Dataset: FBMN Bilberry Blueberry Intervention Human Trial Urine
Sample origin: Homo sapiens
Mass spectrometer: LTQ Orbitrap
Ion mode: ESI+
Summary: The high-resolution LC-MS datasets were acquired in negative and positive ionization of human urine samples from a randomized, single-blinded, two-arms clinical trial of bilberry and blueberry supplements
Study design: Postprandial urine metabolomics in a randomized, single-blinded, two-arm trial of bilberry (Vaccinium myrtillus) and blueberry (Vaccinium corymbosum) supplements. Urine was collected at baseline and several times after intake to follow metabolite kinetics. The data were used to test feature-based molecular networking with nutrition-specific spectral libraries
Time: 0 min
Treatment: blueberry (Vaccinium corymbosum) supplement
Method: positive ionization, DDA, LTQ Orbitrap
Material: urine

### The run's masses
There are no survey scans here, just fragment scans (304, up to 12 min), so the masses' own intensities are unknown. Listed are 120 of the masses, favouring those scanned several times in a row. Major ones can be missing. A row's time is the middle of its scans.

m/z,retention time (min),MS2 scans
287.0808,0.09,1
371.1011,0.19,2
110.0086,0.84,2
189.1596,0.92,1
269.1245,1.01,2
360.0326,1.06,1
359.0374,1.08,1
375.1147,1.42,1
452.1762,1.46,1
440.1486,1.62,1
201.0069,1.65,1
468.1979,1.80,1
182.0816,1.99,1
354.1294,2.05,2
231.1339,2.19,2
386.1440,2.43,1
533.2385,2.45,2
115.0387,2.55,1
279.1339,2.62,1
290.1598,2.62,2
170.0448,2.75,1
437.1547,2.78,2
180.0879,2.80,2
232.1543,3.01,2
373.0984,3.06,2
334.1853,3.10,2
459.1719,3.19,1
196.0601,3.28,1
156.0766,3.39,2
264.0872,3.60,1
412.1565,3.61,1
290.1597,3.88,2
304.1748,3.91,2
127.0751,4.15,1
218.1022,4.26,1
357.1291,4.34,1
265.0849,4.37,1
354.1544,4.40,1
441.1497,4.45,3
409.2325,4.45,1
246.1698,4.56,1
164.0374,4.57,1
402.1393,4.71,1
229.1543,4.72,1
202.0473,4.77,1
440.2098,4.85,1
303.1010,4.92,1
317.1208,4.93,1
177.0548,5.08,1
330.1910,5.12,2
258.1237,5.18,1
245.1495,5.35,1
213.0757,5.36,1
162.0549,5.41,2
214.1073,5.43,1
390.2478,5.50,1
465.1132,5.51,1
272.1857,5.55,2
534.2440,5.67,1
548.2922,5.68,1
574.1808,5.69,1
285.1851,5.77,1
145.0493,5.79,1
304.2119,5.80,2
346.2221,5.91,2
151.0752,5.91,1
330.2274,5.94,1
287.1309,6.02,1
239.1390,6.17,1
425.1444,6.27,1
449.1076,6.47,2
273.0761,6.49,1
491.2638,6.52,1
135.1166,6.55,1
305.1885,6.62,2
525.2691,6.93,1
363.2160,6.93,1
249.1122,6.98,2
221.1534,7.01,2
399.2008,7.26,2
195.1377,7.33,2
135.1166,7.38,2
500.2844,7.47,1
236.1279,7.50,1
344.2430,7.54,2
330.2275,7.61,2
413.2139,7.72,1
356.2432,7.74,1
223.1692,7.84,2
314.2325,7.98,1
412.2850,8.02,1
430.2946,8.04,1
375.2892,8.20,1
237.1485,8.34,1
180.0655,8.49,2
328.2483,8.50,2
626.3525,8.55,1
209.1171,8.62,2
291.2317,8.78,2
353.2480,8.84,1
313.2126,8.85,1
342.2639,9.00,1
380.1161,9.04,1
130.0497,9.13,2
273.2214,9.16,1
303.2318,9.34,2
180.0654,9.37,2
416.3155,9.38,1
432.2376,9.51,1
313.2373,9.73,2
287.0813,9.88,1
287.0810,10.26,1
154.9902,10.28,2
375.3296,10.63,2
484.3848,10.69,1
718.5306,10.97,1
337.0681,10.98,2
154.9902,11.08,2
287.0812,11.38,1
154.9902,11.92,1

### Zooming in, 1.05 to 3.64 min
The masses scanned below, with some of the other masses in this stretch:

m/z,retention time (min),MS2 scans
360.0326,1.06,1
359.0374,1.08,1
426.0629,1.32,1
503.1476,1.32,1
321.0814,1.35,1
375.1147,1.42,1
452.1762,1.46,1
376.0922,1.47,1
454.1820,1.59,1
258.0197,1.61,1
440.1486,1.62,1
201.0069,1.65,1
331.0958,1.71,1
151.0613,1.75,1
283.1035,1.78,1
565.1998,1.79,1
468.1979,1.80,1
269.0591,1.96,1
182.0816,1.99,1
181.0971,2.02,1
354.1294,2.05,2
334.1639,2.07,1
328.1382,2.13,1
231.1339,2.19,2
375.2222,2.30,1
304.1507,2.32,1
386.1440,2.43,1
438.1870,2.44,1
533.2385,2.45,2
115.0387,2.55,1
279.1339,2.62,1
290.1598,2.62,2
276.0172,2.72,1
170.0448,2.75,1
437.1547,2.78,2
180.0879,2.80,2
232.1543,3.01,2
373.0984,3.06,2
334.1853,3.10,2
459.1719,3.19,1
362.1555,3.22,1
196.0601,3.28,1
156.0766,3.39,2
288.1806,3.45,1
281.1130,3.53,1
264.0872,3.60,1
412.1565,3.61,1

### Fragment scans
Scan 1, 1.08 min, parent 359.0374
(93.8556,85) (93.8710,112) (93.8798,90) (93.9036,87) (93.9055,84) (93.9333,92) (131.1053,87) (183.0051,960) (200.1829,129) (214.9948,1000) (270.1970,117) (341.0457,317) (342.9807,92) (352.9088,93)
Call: Mass differences fit C6H8O6 to 183.0051.

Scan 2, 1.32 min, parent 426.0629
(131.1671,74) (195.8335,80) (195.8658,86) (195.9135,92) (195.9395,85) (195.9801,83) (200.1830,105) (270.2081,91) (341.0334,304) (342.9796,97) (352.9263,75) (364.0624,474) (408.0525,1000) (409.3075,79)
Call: Mass differences fit H2O to 408.0525. Formula candidates: C13H20N3O9S2+ 0.08.

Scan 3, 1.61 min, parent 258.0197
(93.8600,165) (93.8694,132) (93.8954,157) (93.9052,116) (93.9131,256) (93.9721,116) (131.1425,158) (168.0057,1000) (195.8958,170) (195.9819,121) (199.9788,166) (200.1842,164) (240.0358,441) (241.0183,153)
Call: Unassigned.

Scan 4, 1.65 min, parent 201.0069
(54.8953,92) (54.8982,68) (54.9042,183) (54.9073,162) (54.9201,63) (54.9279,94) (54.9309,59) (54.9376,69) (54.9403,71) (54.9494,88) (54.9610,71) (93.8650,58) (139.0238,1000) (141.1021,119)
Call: Reads as inorganic or metal-containing ion.

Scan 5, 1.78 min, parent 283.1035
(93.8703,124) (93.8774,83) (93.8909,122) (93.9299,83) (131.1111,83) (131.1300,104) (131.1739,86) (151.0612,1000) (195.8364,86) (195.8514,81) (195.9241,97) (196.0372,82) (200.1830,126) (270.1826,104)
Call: Mass differences fit C5H8O4 to 151.0612.

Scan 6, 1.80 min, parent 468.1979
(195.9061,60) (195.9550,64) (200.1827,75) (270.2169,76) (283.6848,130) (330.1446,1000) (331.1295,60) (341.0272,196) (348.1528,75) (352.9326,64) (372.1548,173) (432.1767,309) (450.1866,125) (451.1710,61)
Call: Mass differences fit H2O to 450.1866, 2 H2O to 432.1767. Formula candidates: C21H30N3O9+ 0.42; C22H34N3O4S2+ 0.33.

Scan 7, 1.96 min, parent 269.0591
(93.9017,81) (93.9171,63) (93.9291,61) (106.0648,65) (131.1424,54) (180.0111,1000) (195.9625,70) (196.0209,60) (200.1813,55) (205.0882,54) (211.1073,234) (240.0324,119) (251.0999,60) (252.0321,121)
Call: Likely formula C11H12N2O4S ([M+H]+, ion C11H13N2O4S+).
Peaks: m/z 252.0321 C11H10NO4S+; m/z 240.0324 C10H10NO4S+; m/z 180.0111 C8H6NO2S+; m/z 106.0648 C7H8N+

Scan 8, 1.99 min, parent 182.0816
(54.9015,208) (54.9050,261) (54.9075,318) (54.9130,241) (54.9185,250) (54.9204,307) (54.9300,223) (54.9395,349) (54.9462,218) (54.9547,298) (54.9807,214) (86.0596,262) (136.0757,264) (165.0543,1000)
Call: Best ion formula, uncertain: C9H12NO3+. Some main peaks are unassigned, so the spectrum may be mixed.

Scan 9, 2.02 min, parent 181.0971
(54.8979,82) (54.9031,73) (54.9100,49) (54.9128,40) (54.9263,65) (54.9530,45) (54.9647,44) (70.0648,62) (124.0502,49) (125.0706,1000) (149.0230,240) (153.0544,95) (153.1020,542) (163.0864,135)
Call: Composition C9H13N2O2+; not identified further.
Peaks: m/z 163.0864 C9H11N2O+; m/z 153.1020 C8H13N2O+; m/z 125.0706 C6H9N2O+; m/z 70.0648 C4H8N+

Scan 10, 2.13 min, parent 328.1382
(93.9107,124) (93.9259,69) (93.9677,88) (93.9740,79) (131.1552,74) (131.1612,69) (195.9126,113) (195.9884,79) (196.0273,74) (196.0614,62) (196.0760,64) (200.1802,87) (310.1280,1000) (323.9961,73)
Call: Mass differences fit H2O to 310.1280. Formula candidates: C15H22NO7+ 0.35.

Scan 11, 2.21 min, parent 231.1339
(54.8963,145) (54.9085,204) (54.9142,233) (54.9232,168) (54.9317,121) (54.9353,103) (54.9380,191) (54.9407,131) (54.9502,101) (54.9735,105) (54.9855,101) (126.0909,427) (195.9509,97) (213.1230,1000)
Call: Likely formula C10H18N2O4 ([M+H]+, ion C10H19N2O4+). Some main peaks are unassigned, so the spectrum may be mixed.

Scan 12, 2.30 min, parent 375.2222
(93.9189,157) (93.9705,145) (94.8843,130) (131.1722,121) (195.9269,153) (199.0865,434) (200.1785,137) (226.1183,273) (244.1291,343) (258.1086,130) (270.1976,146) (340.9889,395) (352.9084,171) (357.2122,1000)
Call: Best ion formula, uncertain: C16H31N4O6+. This scan alone may not settle the call.

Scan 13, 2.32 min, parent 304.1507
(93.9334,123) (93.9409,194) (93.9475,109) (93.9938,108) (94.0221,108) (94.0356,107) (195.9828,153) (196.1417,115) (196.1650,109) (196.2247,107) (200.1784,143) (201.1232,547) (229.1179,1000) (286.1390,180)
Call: Mass differences fit H2O to 286.1390, C2H5NO2 to 229.1179.

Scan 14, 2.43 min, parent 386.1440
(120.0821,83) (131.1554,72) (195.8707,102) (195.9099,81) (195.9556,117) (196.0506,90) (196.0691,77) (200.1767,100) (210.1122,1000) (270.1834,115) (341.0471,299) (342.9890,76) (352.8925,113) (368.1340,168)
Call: Best ion formula, uncertain: C17H24NO9+.
Peaks: m/z 368.1340 C17H22NO8+; m/z 210.1122 C11H16NO3+

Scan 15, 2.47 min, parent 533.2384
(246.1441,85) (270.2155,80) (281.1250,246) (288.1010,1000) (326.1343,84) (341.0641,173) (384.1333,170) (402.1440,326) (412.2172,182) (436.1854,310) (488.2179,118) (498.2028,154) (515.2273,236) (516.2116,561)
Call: Likely formula C21H36N6O8S ([M+H]+, ion C21H37N6O8S+). Likely class: Polypeptides.
Peaks: m/z 516.2116 C21H34N5O8S+; m/z 515.2273 C21H35N6O7S+; m/z 488.2179 C20H34N5O7S+; m/z 436.1854 C16H30N5O7S+; m/z 412.2172 C18H30N5O6+; m/z 402.1440 C15H24N5O6S+; m/z 384.1333 C15H22N5O5S+; m/z 326.1343 C14H20N3O6+; m/z 281.1250 C14H19NO5+•; m/z 246.1441 C10H20N3O4+

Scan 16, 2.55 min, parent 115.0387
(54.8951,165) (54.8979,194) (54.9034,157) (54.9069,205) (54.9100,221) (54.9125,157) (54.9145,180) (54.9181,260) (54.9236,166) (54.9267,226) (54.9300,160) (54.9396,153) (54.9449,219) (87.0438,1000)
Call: Composition C5H7O3+; not identified further. Some main peaks are unassigned, so the spectrum may be mixed.

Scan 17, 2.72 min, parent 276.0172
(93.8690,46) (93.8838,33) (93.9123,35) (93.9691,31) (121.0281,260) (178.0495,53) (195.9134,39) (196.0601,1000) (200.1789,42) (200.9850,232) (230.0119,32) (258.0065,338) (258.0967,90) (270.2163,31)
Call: Likely formula C9H9NO7S ([M+H]+, ion C9H10NO7S+).
Peaks: m/z 258.0065 C9H8NO6S+; m/z 200.9850 C7H5O5S+; m/z 196.0601 C9H10NO4+; m/z 178.0495 C9H8NO3+; m/z 121.0281 C7H5O2+
Ranked candidates for C9H9NO7S [M+H]+: 4-Hydroxyhippuric acid sulfate, O=C(O)CNC(=O)c1cccc(OS(=O)(=O)O)c1: 22%; O=C(O)CNC(=O)c1ccccc1OS(=O)(=O)O (in silico): 4%; not listed: 74%

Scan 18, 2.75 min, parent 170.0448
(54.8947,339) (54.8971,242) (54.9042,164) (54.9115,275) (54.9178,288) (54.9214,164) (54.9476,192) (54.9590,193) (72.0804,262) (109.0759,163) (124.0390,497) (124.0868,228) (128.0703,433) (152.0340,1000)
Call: Likely formula C7H7NO4 ([M+H]+, ion C7H8NO4+). Some main peaks are unassigned, so the spectrum may be mixed.

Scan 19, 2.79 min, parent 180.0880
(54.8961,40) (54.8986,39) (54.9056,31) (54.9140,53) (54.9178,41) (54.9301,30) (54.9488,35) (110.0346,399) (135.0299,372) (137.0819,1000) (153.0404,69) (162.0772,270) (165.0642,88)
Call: [M+H]+ of C7H9N5O; best candidate, uncertain: CN(C)c1nc2nc[nH]c2c(=O)[nH]1.
Peaks: m/z 162.0772 C7H8N5+; m/z 137.0819 C6H9N4+; m/z 135.0299 C5H3N4O+; m/z 110.0346 C4H4N3O+
Ranked candidates for C7H9N5O [M+H]+: CN(C)c1nc2nc[nH]c2c(=O)[nH]1: 60%; 6-(dimethylamino)-3,7-dihydropurin-2-one, CN(C)c1nc(=O)[nH]c2nc[nH]c12: 4%; not listed: 36%

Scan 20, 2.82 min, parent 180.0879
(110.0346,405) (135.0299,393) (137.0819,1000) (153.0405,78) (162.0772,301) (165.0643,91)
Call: [M+H]+ of C7H9N5O; best candidate, uncertain: CN(C)c1nc2nc[nH]c2c(=O)[nH]1.
Peaks: m/z 162.0772 C7H8N5+; m/z 137.0819 C6H9N4+; m/z 135.0299 C5H3N4O+; m/z 110.0346 C4H4N3O+
Ranked candidates for C7H9N5O [M+H]+: CN(C)c1nc2nc[nH]c2c(=O)[nH]1: 62%; 6-(dimethylamino)-3,7-dihydropurin-2-one, CN(C)c1nc(=O)[nH]c2nc[nH]c12: 4%; not listed: 34%

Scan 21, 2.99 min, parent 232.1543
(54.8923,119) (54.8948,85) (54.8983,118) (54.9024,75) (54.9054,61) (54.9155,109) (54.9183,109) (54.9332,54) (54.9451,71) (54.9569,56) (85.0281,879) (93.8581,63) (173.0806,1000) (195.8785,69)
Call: Composition C11H22NO4+; not identified further. Likely class: Fatty Acyls.
Peaks: m/z 173.0806 C8H13O4+; m/z 85.0281 C4H5O2+

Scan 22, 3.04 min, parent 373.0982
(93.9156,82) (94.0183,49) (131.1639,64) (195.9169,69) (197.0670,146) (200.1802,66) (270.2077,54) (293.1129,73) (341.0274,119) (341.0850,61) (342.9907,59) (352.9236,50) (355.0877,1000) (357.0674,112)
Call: Mass differences fit H2O to 355.0877, C6H8O6 to 197.0670. Formula candidates: C13H17N4O9+ 0.26.

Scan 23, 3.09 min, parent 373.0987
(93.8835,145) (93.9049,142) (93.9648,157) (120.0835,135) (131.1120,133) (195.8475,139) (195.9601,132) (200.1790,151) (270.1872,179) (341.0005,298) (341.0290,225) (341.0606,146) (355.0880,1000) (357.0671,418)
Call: Mass differences fit H2O to 355.0880. Formula candidates: C13H17N4O9+ 0.16.

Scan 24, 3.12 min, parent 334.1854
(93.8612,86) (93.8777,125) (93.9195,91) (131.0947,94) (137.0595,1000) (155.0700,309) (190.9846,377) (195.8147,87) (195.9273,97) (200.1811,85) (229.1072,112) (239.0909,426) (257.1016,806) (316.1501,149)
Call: Best ion formula, uncertain: C15H28NO7+.
Peaks: m/z 316.1501 C15H24O7+•; m/z 257.1016 C12H17O6+; m/z 239.0909 C12H15O5+; m/z 229.1072 C11H17O5+; m/z 155.0700 C8H11O3+; m/z 137.0595 C8H9O2+

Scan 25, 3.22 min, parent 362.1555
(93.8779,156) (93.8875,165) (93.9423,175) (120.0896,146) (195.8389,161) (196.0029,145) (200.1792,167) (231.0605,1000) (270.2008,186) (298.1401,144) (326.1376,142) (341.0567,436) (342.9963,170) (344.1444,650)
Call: Best ion formula, uncertain: C14H24N3O8+. This scan alone may not settle the call. Some main peaks are unassigned, so the spectrum may be mixed.

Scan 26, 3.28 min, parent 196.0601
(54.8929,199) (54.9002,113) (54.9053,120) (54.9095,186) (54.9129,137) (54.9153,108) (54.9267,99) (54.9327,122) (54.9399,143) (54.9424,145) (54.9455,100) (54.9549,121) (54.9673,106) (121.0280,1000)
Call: Composition C9H10NO4+; not identified further. Some main peaks are unassigned, so the spectrum may be mixed.

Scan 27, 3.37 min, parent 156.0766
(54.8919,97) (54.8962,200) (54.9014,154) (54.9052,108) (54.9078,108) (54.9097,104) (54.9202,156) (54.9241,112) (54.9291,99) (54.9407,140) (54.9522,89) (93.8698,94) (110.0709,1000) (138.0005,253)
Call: Likely formula C6H9N3O2 ([M+H]+, ion C6H10N3O2+). Some main peaks are unassigned, so the spectrum may be mixed.

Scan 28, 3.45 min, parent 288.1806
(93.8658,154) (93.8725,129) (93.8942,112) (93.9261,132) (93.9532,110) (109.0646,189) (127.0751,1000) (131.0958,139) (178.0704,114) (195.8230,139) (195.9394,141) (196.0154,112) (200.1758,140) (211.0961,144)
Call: Best ion formula, uncertain: C14H26NO5+.
Peaks: m/z 211.0961 C11H15O4+; m/z 178.0704 C6H12NO5+; m/z 127.0751 C7H11O2+; m/z 109.0646 C7H9O+

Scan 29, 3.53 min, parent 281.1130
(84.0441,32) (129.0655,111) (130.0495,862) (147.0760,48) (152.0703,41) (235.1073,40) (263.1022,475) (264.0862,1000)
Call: Likely formula C13H16N2O5 ([M+H]+, ion C13H17N2O5+). Likely class: Carboxylic acids and derivatives.
Peaks: m/z 264.0862 C13H14NO5+; m/z 263.1022 C13H15N2O4+; m/z 152.0703 C8H10NO2+; m/z 147.0760 C5H11N2O3+; m/z 130.0495 C5H8NO3+; m/z 129.0655 C5H9N2O2+

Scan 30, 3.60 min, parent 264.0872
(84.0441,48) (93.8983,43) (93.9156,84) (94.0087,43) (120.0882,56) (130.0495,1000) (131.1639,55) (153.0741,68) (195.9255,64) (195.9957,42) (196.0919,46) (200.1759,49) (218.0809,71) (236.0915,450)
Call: Comes out with scan 29, and the two masses fit one molecule, C13H16N2O5, as [M+H]+ there and [M+H-NH3]+ here. Without that clue: Mass differences fit CO to 236.0915. Formula candidates: C13H14NO5+ 0.47.

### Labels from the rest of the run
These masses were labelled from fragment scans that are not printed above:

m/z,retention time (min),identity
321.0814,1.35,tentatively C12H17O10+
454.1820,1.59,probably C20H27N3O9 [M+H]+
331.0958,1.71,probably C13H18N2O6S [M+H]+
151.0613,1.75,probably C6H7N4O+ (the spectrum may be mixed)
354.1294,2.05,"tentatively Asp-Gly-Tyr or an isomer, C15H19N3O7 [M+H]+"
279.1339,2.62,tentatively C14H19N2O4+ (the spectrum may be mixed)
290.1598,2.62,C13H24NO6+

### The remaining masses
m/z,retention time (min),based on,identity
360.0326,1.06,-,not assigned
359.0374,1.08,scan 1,not assigned
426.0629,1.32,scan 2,not assigned
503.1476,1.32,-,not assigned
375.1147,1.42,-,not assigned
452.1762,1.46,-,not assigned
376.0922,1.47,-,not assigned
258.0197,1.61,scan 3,not assigned
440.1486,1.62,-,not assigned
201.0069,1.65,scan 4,probably an inorganic or metal-containing ion
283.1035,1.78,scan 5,not assigned
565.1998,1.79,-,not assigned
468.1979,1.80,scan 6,not assigned
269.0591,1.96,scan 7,probably C11H12N2O4S [M+H]+
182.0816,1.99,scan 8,tentatively C9H12NO3+ (the spectrum may be mixed)
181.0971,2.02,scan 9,C9H13N2O2+
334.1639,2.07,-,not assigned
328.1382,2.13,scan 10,not assigned
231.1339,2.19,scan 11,probably C10H18N2O4 [M+H]+ (the spectrum may be mixed)
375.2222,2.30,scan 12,tentatively C16H31N4O6+
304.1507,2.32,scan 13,not assigned
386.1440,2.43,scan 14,tentatively C17H24NO9+
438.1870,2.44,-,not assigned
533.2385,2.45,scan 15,probably C21H36N6O8S [M+H]+
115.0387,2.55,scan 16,probably C5H7O3+ (the spectrum may be mixed)
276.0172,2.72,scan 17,probably C9H9NO7S [M+H]+
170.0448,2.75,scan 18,probably C7H7NO4 [M+H]+ (the spectrum may be mixed)
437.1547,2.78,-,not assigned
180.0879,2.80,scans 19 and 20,"tentatively CN(C)c1nc2nc[nH]c2c(=O)[nH]1, C7H9N5O [M+H]+"
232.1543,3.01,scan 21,C11H22NO4+
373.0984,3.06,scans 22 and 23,not assigned
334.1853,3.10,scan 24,tentatively C15H28NO7+
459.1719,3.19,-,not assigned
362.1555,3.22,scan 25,tentatively C14H24N3O8+ (the spectrum may be mixed)
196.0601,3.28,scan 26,probably C9H10NO4+ (the spectrum may be mixed)
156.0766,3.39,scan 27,probably C6H9N3O2 [M+H]+ (the spectrum may be mixed)
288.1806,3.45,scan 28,tentatively C14H26NO5+
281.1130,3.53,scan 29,probably C13H16N2O5 [M+H]+
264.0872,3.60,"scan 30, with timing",probably [M+H-NH3]+ of the molecule that gives 281.1130 (C13H16N2O5)
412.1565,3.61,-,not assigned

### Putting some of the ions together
- At 3.53 min, 2 masses probably come from one molecule, C13H16N2O5: 281.1130 [M+H]+ and 264.0872 [M+H-NH3]+.